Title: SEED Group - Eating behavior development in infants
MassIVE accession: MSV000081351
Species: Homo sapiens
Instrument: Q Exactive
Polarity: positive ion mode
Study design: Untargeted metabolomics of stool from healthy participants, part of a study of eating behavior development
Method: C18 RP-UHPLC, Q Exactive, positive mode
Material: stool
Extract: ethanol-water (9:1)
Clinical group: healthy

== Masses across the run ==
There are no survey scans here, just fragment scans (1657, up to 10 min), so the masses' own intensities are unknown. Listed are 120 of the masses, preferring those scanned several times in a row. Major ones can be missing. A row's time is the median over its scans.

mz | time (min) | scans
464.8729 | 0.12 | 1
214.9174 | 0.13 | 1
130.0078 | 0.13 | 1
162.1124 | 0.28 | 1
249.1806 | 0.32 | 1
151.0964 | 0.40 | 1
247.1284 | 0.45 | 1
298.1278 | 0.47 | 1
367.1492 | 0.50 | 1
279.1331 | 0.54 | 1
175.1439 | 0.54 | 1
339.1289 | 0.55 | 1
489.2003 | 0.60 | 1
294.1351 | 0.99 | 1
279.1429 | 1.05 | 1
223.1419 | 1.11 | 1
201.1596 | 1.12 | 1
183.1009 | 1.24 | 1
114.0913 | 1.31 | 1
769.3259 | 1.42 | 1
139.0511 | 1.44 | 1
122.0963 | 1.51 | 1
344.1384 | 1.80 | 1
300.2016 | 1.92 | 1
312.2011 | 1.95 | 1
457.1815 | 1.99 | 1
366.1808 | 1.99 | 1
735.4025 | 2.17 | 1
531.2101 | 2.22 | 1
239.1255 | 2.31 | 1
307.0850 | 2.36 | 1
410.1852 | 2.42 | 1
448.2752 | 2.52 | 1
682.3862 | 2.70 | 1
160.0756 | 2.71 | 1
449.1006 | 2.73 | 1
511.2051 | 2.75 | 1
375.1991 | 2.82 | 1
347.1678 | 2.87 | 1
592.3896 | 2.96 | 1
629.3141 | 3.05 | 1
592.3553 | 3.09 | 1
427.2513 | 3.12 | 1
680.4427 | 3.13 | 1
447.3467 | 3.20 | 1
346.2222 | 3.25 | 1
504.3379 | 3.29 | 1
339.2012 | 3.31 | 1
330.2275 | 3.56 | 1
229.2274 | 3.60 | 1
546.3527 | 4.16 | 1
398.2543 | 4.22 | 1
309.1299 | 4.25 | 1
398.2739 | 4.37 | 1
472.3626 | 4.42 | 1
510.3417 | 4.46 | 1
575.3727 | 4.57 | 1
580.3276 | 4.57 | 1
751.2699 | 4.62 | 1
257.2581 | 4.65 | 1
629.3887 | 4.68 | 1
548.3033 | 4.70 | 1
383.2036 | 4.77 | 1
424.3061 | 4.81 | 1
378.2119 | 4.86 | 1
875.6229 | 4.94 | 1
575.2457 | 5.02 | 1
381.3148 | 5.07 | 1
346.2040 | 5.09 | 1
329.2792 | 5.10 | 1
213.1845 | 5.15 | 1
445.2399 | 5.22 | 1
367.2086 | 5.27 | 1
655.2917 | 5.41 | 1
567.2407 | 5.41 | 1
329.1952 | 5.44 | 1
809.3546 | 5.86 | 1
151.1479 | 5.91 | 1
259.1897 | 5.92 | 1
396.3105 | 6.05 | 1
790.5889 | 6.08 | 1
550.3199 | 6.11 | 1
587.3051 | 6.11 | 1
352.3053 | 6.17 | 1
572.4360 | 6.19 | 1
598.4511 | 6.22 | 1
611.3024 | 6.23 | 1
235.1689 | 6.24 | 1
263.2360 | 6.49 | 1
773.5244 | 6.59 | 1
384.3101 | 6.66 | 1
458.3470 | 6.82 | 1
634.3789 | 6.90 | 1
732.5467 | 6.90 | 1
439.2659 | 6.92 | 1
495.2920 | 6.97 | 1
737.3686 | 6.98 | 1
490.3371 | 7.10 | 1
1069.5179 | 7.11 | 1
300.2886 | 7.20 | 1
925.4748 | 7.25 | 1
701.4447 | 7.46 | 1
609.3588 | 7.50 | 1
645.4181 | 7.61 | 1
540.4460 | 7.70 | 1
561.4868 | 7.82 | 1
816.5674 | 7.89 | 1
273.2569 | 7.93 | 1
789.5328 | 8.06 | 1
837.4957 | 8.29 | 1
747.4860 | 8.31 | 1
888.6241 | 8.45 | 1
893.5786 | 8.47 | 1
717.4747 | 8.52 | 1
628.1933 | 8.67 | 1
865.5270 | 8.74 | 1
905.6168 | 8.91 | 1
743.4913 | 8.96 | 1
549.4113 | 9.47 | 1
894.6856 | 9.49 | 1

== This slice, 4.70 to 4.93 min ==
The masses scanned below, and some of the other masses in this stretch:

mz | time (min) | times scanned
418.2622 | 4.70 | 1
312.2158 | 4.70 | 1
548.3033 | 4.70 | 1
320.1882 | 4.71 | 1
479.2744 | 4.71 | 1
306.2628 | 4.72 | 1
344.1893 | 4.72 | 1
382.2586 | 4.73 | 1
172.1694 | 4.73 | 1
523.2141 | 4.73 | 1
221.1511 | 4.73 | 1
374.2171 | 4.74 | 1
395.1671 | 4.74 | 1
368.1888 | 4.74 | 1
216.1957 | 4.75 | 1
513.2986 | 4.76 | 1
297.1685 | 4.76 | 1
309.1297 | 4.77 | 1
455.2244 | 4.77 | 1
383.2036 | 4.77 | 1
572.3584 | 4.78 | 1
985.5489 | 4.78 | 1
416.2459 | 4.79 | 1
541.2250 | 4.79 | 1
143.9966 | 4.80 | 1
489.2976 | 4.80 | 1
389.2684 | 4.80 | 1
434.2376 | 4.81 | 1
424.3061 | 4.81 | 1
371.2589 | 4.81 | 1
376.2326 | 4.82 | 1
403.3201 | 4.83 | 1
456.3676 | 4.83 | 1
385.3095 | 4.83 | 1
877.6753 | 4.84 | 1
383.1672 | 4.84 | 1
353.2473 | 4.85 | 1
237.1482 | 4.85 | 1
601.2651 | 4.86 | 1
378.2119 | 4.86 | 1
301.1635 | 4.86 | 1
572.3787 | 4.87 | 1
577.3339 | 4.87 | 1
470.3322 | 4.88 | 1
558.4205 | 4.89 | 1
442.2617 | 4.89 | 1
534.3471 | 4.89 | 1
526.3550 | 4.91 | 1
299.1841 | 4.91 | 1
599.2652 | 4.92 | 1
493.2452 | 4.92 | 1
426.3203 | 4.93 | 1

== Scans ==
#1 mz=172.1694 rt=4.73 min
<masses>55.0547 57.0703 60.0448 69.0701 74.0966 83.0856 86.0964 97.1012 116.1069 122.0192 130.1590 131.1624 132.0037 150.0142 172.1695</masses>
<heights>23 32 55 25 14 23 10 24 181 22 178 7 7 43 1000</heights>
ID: [M+H]+ of C10H21NO; best candidate, uncertain: N,N-Dibutylacetamide, CCCCN(CCCC)C(C)=O.
Peak assignments:
55.0547 C4H7+ loss of C6H15NO
57.0703 C4H9+ loss of C6H13NO
60.0448 C2H6NO+ loss of C8H16
69.0701 C5H9+ loss of C5H13NO
74.0966 C4H12N+ loss of C6H10O
83.0856 C6H11+ loss of C4H11NO
86.0964 C5H12N+ loss of C5H10O
97.1012 C7H13+ loss of C3H9NO
116.1069 C6H14NO+ loss of C4H8
130.1590 C8H20N+ loss of C2H2O
172.1695 C10H22NO+ precursor
Structure candidates for C10H21NO [M+H]+, most likely first:
69% N,N-Dibutylacetamide, CCCCN(CCCC)C(C)=O
31% something else

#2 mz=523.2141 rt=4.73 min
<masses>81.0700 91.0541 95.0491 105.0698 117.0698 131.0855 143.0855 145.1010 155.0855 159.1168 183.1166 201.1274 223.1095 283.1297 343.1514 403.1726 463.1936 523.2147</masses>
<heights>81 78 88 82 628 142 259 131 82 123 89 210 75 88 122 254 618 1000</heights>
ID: C24H36NaO11+; most likely C24H36O11 as [M+Na]+. No structure assigned.
Peak assignments:
81.0700 C6H9+
91.0541 C7H7+
95.0491 C6H7O+
105.0698 C8H9+
117.0698 C9H9+
131.0855 C10H11+
143.0855 C11H11+
145.1010 C11H13+
155.0855 C12H11+
159.1168 C12H15+
183.1166 C14H15+
201.1274 C14H17O+
223.1095 C14H16NaO+
283.1297 C16H20NaO3+
343.1514 C18H24NaO5+ loss of C6H12O6
403.1726 C20H28NaO7+ loss of C4H8O4
463.1936 C22H32NaO9+ loss of C2H4O2
523.2147 C24H36NaO11+ precursor

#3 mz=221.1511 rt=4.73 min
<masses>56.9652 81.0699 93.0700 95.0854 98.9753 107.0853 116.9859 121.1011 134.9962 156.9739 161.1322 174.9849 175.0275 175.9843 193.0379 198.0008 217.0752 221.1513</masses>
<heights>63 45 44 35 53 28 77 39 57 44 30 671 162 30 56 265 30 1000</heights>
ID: Composition C12H22NaO2+; not identified further. Another ion of the same compound would help confirm this. Much of the strong signal is not assigned to this ion.

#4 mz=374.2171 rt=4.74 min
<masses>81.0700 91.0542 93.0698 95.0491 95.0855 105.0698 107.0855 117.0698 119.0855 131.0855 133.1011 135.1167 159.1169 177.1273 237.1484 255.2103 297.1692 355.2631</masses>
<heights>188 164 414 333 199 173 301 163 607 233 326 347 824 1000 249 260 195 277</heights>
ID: C18H32NO7+; most likely C18H28O7 as [M+NH4]+. No structure assigned.
Peak assignments:
81.0700 C6H9+
91.0542 C7H7+
93.0698 C7H9+
95.0491 C6H7O+
95.0855 C7H11+
105.0698 C8H9+
107.0855 C8H11+
117.0698 C9H9+
119.0855 C9H11+
131.0855 C10H11+
135.1167 C10H15+
159.1169 C12H15+
177.1273 C12H17O+ loss of C6H15NO6
237.1484 C14H21O3+ loss of C4H11NO4
297.1692 C16H25O5+ loss of C2H7NO2

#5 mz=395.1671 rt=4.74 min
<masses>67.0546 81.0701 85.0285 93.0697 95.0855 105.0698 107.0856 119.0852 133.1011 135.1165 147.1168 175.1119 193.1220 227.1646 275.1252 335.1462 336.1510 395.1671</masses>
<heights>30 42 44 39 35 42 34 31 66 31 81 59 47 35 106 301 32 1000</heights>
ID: C18H28NaO8+; most likely C18H28O8 as [M+Na]+. No structure assigned.
Peak assignments:
67.0546 C5H7+
81.0701 C6H9+
85.0285 C4H5O2+
93.0697 C7H9+
95.0855 C7H11+
105.0698 C8H9+
107.0856 C8H11+
119.0852 C9H11+
135.1165 C10H15+
147.1168 C11H15+
175.1119 C12H15O+
193.1220 C12H17O2+
227.1646 C13H23O3+ loss of C5H5NaO5
275.1252 C14H20NaO4+ loss of C4H8O4
335.1462 C16H24NaO6+ loss of C2H4O2
395.1671 C18H28NaO8+ precursor
Structure candidates for C18H28O8 [M+Na]+, most likely first:
6% CC(=O)OC(C)CC(CC(CC1CCCC(=O)O1)OC(C)=O)OC(C)=O (in silico)
4% CC(=O)OC(C)C(OC(C)=O)C(OC(C)=O)C1(C)OC(=O)CCC1(C)C
90% something else

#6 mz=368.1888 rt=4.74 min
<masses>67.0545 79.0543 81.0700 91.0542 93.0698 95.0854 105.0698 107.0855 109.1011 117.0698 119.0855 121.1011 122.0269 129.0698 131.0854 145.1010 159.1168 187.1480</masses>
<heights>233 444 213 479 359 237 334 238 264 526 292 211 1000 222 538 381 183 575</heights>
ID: C19H30NO4S+; most likely C19H29NO4S as [M+H]+. No structure assigned.
Peak assignments:
67.0545 C5H7+
79.0543 C6H7+
81.0700 C6H9+
91.0542 C7H7+
93.0698 C7H9+
95.0854 C7H11+
105.0698 C8H9+
107.0855 C8H11+
109.1011 C8H13+
117.0698 C9H9+
119.0855 C9H11+
121.1011 C9H13+
122.0269 C3H8NO2S+
129.0698 C10H9+
131.0854 C10H11+
145.1010 C11H13+
159.1168 C12H15+
187.1480 C14H19+ loss of C5H11NO4S

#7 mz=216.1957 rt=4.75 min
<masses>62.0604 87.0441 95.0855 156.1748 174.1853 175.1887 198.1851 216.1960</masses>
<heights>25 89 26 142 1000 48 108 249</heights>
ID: Composition C12H26NO2+; not identified further. Likely class: Carboxylic acids and derivatives.
Peak assignments:
87.0441 C4H7O2+ loss of C8H19N
156.1748 C10H22N+ loss of C2H4O2
174.1853 C10H24NO+ loss of C2H2O
198.1851 C12H24NO+ loss of H2O
216.1960 C12H26NO2+ precursor

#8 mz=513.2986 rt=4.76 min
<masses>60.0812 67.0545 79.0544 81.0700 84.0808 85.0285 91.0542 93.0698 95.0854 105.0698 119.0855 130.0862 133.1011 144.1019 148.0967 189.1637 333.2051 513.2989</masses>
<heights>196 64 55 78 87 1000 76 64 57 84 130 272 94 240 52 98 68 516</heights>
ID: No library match. Formula candidates: C26H45N2O6S+ 0.43. Small ions: 148.0967 C6H14NO3+, 144.1019 C7H14NO2+, 130.0862 C6H12NO2+, 119.0855 C9H11+, 105.0698 C8H9+, 95.0854 C7H11+, 93.0698 C7H9+, 91.0542 C7H7+, 85.0285 C4H5O2+, 84.0808 C5H10N+, 81.0700 C6H9+, 79.0544 C6H7+, 67.0545 C5H7+, 60.0812 C3H10N+. Often a marker: 85.0285 (the acylcarnitine marker); isomers are possible.

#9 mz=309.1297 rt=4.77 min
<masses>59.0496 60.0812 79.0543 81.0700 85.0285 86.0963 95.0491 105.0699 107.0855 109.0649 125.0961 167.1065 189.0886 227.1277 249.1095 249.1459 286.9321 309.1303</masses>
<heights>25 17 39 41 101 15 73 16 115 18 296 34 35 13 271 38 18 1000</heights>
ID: Tentative composition C14H22NaO6+. A better scan would help confirm this.
Peak assignments:
59.0496 C3H7O+
79.0543 C6H7+
81.0700 C6H9+
85.0285 C4H5O2+
95.0491 C6H7O+
105.0699 C8H9+
107.0855 C8H11+
109.0649 C7H9O+
125.0961 C8H13O+ loss of C6H9NaO5
167.1065 C10H15O2+ loss of C4H7NaO4
189.0886 C10H14NaO2+ loss of C4H8O4
227.1277 C12H19O4+ loss of C2H3NaO2
249.1095 C12H18NaO4+ loss of C2H4O2
309.1303 C14H22NaO6+ precursor

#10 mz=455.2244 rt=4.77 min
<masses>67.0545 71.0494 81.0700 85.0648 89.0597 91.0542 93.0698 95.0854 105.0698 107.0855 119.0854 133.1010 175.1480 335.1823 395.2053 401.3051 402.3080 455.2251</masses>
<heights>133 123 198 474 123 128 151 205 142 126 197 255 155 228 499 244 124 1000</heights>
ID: C21H36NaO9+; most likely C21H36O9 as [M+Na]+. No structure assigned.
Peak assignments:
67.0545 C5H7+
71.0494 C4H7O+
81.0700 C6H9+
85.0648 C5H9O+
89.0597 C4H9O2+
91.0542 C7H7+
93.0698 C7H9+
95.0854 C7H11+
105.0698 C8H9+
107.0855 C8H11+
119.0854 C9H11+
175.1480 C13H19+
335.1823 C17H28NaO5+ loss of C4H8O4
455.2251 C21H36NaO9+ precursor

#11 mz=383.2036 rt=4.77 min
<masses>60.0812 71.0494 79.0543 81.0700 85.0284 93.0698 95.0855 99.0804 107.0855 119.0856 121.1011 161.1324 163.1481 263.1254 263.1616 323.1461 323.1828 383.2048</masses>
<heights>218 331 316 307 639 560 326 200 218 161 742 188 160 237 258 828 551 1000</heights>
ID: C18H32NaO7+; most likely C18H32O7 as [M+Na]+. No structure assigned.
Peak assignments:
71.0494 C4H7O+
79.0543 C6H7+
81.0700 C6H9+
85.0284 C4H5O2+
93.0698 C7H9+
95.0855 C7H11+
99.0804 C6H11O+
107.0855 C8H11+
119.0856 C9H11+
121.1011 C9H13+
161.1324 C12H17+
163.1481 C12H19+
263.1254 C13H20NaO4+ loss of C5H12O3
263.1616 C14H24NaO3+ loss of C4H8O4
323.1461 C15H24NaO6+ loss of C3H8O
323.1828 C16H28NaO5+ loss of C2H4O2
383.2048 C18H32NaO7+ precursor

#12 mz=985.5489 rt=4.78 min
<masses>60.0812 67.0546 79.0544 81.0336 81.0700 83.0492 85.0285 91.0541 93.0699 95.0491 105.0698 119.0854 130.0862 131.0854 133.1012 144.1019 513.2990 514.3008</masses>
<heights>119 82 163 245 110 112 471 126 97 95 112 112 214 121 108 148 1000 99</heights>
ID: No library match. No formula scored well. Small ions: 144.1019 C7H14NO2+, 131.0854 C10H11+, 130.0862 C6H12NO2+, 119.0854 C9H11+, 105.0698 C8H9+, 95.0491 C6H7O+, 93.0699 C7H9+, 91.0541 C7H7+, 85.0285 C4H5O2+, 83.0492 C5H7O+, 81.0700 C6H9+, 81.0336 C5H5O+, 79.0544 C6H7+, 67.0546 C5H7+, 60.0812 C3H10N+. Often a marker: 85.0285 (the acylcarnitine marker); isomers are possible.

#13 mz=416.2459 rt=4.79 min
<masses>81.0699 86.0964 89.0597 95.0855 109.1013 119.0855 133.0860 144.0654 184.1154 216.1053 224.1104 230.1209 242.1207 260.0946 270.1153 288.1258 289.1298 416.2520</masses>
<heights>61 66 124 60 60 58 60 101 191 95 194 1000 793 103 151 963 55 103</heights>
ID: Tentative composition C17H38NO10+. A better scan would help confirm this.

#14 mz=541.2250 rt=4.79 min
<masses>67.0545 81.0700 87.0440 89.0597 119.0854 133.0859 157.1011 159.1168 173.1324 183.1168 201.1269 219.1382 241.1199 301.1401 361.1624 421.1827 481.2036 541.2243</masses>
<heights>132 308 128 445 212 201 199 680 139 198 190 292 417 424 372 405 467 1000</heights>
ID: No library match. No formula scored well. Neutral losses: C2H4O2 to 481.2036, C6H12O6 to 361.1624. Small ions: 173.1324 C13H17+, 159.1168 C12H15+, 157.1011 C12H13+, 119.0854 C9H11+, 89.0597 C4H9O2+, 87.0440 C4H7O2+, 81.0700 C6H9+, 67.0545 C5H7+. Often a marker: 89.0597 (polyethylene glycol unit); isomers are possible.

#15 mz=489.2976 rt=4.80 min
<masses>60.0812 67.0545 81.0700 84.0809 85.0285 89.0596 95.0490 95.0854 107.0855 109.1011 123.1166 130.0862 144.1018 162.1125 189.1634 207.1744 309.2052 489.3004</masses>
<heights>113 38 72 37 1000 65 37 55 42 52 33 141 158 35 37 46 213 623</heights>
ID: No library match. Formula candidates: C24H45N2O6S+ 0.13. Small ions: 144.1018 C7H14NO2+, 130.0862 C6H12NO2+, 109.1011 C8H13+, 95.0854 C7H11+, 89.0596 C4H9O2+, 85.0285 C4H5O2+, 81.0700 C6H9+, 60.0812 C3H10N+. Often a marker: 85.0285 (the acylcarnitine marker); isomers are possible.

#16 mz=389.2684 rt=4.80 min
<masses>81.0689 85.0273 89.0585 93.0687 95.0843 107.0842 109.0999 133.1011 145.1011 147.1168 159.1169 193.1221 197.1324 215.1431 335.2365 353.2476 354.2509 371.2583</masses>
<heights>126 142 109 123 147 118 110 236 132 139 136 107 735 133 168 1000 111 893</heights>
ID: Composition C24H37O4+; not identified further.
Peak assignments:
81.0689 C6H9+
145.1011 C11H13+
147.1168 C11H15+
159.1169 C12H15+
193.1221 C12H17O2+ loss of C12H20O2
197.1324 C15H17+ loss of C9H20O4
215.1431 C15H19O+ loss of C9H18O3
335.2365 C24H31O+ loss of 3 H2O
353.2476 C24H33O2+ loss of 2 H2O
371.2583 C24H35O3+ loss of H2O

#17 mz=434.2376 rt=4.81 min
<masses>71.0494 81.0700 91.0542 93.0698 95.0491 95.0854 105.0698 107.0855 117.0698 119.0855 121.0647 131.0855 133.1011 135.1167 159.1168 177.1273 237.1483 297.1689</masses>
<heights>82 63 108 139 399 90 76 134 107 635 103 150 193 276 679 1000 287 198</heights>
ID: C20H36NO9+; most likely C20H32O9 as [M+NH4]+. No structure assigned. Likely class: Carboxylic acids and derivatives.
Peak assignments:
71.0494 C4H7O+
81.0700 C6H9+
91.0542 C7H7+
93.0698 C7H9+
95.0491 C6H7O+
95.0854 C7H11+
105.0698 C8H9+
107.0855 C8H11+
117.0698 C9H9+
119.0855 C9H11+
121.0647 C8H9O+
131.0855 C10H11+
135.1167 C10H15+
159.1168 C12H15+
177.1273 C12H17O+
237.1483 C14H21O3+ loss of C6H15NO6
297.1689 C16H25O5+ loss of C4H11NO4

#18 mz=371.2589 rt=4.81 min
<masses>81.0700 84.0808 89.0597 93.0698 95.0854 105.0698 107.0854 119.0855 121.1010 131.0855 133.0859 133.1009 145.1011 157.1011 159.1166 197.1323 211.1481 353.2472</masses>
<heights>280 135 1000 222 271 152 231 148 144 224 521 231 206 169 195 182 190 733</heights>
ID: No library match. No formula scored well. Small ions: 159.1166 C12H15+, 157.1011 C12H13+, 145.1011 C11H13+, 131.0855 C10H11+, 121.1010 C9H13+, 119.0855 C9H11+, 107.0854 C8H11+, 105.0698 C8H9+, 95.0854 C7H11+, 93.0698 C7H9+, 89.0597 C4H9O2+, 84.0808 C5H10N+, 81.0700 C6H9+. Often a marker: 89.0597 (polyethylene glycol unit); isomers are possible.

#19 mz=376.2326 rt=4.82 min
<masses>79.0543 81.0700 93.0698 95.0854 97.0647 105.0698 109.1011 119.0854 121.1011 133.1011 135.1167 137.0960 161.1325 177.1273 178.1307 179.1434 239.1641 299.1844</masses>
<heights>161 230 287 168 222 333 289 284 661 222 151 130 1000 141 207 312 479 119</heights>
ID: C18H34NO7+; most likely C18H30O7 as [M+NH4]+. No structure assigned.
Peak assignments:
79.0543 C6H7+
81.0700 C6H9+
93.0698 C7H9+
95.0854 C7H11+
97.0647 C6H9O+
105.0698 C8H9+
109.1011 C8H13+
119.0854 C9H11+
121.1011 C9H13+
135.1167 C10H15+
137.0960 C9H13O+
161.1325 C12H17+
177.1273 C12H17O+
179.1434 C12H19O+ loss of C6H15NO6
239.1641 C14H23O3+ loss of C4H11NO4
299.1844 C16H27O5+ loss of C2H7NO2

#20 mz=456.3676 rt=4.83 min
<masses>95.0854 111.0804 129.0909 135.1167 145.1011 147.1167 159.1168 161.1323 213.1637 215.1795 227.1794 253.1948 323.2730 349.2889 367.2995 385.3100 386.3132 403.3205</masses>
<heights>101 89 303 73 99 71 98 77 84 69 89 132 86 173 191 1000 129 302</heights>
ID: [M+NH4]+ of C26H46O5; a weak lead is CC(O)C(O)CCC(C)C1CCC2C3C(O)CC4CC(O)CCC4(C)C3CC(O)C12C or something close to it. Likely class: Steroids and steroid derivatives.
Peak assignments:
95.0854 C7H11+
111.0804 C7H11O+
129.0909 C7H13O2+
135.1167 C10H15+
145.1011 C11H13+
147.1167 C11H15+
159.1168 C12H15+
161.1323 C12H17+
213.1637 C16H21+
215.1795 C16H23+
227.1794 C17H23+
323.2730 C24H35+
367.2995 C26H39O+
385.3100 C26H41O2+
403.3205 C26H43O3+ loss of 2 H2O + NH3
Structure candidates for C26H46O5 [M+NH4]+, most likely first:
22% CC(O)C(O)CCC(C)C1CCC2C3C(O)CC4CC(O)CCC4(C)C3CC(O)C12C
13% CC(CCC(O)CCO)C1CCC2C3C(O)CC4CC(O)CCC4(C)C3CC(O)C12C
65% something else

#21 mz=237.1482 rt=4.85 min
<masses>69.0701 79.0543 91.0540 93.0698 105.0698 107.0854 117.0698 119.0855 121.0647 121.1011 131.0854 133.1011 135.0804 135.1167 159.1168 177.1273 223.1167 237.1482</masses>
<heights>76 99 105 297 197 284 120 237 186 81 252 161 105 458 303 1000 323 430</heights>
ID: C14H21O3+; most likely C14H20O3 as [M+H]+. No structure assigned.
Peak assignments:
69.0701 C5H9+ loss of C9H12O3
79.0543 C6H7+ loss of C8H14O3
91.0540 C7H7+ loss of C7H14O3
93.0698 C7H9+ loss of C7H12O3
105.0698 C8H9+ loss of C6H12O3
107.0854 C8H11+ loss of C6H10O3
117.0698 C9H9+ loss of C5H12O3
119.0855 C9H11+ loss of C5H10O3
121.0647 C8H9O+ loss of C6H12O2
121.1011 C9H13+ loss of C5H8O3
131.0854 C10H11+ loss of C4H10O3
135.0804 C9H11O+ loss of C5H10O2
135.1167 C10H15+ loss of C4H6O3
159.1168 C12H15+ loss of C2H6O3
177.1273 C12H17O+ loss of C2H4O2
237.1482 C14H21O3+ precursor

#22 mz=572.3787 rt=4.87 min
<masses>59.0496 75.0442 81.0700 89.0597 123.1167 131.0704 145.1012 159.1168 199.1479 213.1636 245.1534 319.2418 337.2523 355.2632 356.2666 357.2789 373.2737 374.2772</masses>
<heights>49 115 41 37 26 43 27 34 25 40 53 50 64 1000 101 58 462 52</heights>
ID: C30H54NO9+; most likely C30H50O9 as [M+NH4]+. No structure assigned. Much of the strong signal is not assigned to this ion.

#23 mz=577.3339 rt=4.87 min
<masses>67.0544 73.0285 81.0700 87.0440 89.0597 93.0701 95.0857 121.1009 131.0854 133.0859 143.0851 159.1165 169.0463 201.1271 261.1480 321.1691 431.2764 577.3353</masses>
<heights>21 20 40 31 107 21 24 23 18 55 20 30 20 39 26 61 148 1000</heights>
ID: Appears at about the same time as scan 22, and together they fit one molecule, C30H50O9, as [M+NH4]+ there and [M+Na]+ here. That would make the ion C30H50NaO9+.
Peak assignments:
67.0544 C5H7+
73.0285 C3H5O2+
81.0700 C6H9+
87.0440 C4H7O2+
89.0597 C4H9O2+
93.0701 C7H9+
95.0857 C7H11+
121.1009 C9H13+
131.0854 C10H11+
143.0851 C11H11+
159.1165 C12H15+
169.0463 C6H10NaO4+
201.1271 C14H17O+
261.1480 C16H21O3+
321.1691 C18H25O5+
431.2764 C24H40NaO5+ loss of C6H10O4
577.3353 C30H50NaO9+ precursor

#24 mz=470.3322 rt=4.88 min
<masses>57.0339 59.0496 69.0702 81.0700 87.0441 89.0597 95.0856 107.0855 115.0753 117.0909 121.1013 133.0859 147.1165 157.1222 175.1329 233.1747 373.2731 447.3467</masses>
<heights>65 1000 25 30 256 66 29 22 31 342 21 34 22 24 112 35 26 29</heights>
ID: Tentative composition C22H48NO9+.
Peak assignments:
57.0339 C3H5O+
59.0496 C3H7O+
87.0441 C4H7O2+
89.0597 C4H9O2+
117.0909 C6H13O2+
175.1329 C9H19O3+

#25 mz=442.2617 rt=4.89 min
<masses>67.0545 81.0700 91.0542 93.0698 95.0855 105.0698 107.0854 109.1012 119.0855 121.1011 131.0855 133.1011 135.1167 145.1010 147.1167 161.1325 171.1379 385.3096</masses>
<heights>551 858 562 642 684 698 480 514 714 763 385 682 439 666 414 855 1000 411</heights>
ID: C23H40NO5S+; most likely C23H39NO5S as [M+H]+. No structure assigned.
Peak assignments:
67.0545 C5H7+
81.0700 C6H9+
91.0542 C7H7+
93.0698 C7H9+
95.0855 C7H11+
105.0698 C8H9+
107.0854 C8H11+
109.1012 C8H13+
119.0855 C9H11+
121.1011 C9H13+
131.0855 C10H11+
135.1167 C10H15+
145.1010 C11H13+
147.1167 C11H15+
161.1325 C12H17+
171.1379 C10H19O2+

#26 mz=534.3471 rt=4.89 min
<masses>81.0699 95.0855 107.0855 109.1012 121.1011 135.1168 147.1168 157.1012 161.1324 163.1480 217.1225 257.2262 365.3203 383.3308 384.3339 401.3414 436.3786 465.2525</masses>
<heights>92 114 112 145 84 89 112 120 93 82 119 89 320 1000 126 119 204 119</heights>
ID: Tentative composition C27H52NO7S+. A better scan would help confirm this.

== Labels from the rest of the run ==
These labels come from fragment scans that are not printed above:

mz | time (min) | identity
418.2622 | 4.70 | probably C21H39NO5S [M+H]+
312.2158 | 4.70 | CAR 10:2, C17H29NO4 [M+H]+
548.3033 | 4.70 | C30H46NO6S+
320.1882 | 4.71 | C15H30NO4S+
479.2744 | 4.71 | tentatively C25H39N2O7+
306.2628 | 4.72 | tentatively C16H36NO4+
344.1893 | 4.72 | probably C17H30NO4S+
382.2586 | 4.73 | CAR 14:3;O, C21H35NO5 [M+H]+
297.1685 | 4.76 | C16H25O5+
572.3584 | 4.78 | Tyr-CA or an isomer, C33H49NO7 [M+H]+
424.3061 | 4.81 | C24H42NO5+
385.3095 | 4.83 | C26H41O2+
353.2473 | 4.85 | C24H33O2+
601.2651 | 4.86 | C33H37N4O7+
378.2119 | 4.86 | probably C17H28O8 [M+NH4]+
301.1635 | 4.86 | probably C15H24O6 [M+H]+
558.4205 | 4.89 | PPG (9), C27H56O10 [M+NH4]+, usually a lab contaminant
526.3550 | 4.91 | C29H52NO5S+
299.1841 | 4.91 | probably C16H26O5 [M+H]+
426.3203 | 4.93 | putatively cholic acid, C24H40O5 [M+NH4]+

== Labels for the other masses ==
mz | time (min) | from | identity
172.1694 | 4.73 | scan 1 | tentatively N,N-Dibutylacetamide, C10H21NO [M+H]+, usually a lab contaminant
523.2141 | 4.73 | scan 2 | probably C24H36O11 [M+Na]+
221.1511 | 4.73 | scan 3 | probably C12H22NaO2+ (the spectrum may be mixed)
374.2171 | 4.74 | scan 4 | probably C18H28O7 [M+NH4]+
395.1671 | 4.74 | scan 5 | probably C18H28O8 [M+Na]+
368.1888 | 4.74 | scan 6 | probably C19H29NO4S [M+H]+
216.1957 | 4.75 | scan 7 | C12H26NO2+
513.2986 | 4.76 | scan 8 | no label
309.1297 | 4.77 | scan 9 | tentatively C14H22NaO6+
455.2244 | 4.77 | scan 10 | probably C21H36O9 [M+Na]+
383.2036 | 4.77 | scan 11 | probably C18H32O7 [M+Na]+
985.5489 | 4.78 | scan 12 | no label
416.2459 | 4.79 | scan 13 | tentatively C17H38NO10+
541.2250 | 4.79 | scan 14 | no label
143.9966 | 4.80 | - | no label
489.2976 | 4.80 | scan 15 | no label
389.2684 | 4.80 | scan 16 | C24H37O4+
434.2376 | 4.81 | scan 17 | probably C20H32O9 [M+NH4]+
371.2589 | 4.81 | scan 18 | no label
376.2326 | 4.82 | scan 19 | probably C18H30O7 [M+NH4]+
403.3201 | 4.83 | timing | probably [M+H-2H2O]+ of the molecule that gives 456.3676 (C26H46O5)
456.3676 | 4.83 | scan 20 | tentatively CC(O)C(O)CCC(C)C1CCC2C3C(O)CC4CC(O)CCC4(C)C3CC(O)C12C or an isomer, C26H46O5 [M+NH4]+
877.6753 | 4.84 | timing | probably [2M+H]+ of the molecule that gives 456.3676 (C26H46O5)
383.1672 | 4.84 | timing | probably [M+Na]+ of the molecule that gives 378.2119 (C17H28O8)
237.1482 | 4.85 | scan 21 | probably C14H20O3 [M+H]+
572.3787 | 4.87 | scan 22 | probably C30H50O9 [M+NH4]+ (the spectrum may be mixed)
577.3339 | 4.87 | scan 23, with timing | probably [M+Na]+ of the molecule that gives 572.3787 (C30H50O9)
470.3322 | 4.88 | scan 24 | tentatively C22H48NO9+
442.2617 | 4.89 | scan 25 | probably C23H39NO5S [M+H]+
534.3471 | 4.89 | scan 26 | tentatively C27H52NO7S+
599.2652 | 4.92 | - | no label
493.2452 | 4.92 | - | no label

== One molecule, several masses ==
- At 4.83 min, 3 masses probably come from one molecule, tentatively CC(O)C(O)CCC(C)C1CCC2C3C(O)CC4CC(O)CCC4(C)C3CC(O)C12C or an isomer (C26H46O5): 456.3676 [M+NH4]+, 403.3201 [M+H-2H2O]+ and 877.6753 [2M+H]+.
- At 4.86 min, 2 masses probably come from one molecule, C17H28O8: 378.2119 [M+NH4]+ and 383.1672 [M+Na]+.
- At 4.87 min, 2 masses probably come from one molecule, C30H50O9: 572.3787 [M+NH4]+ and 577.3339 [M+Na]+.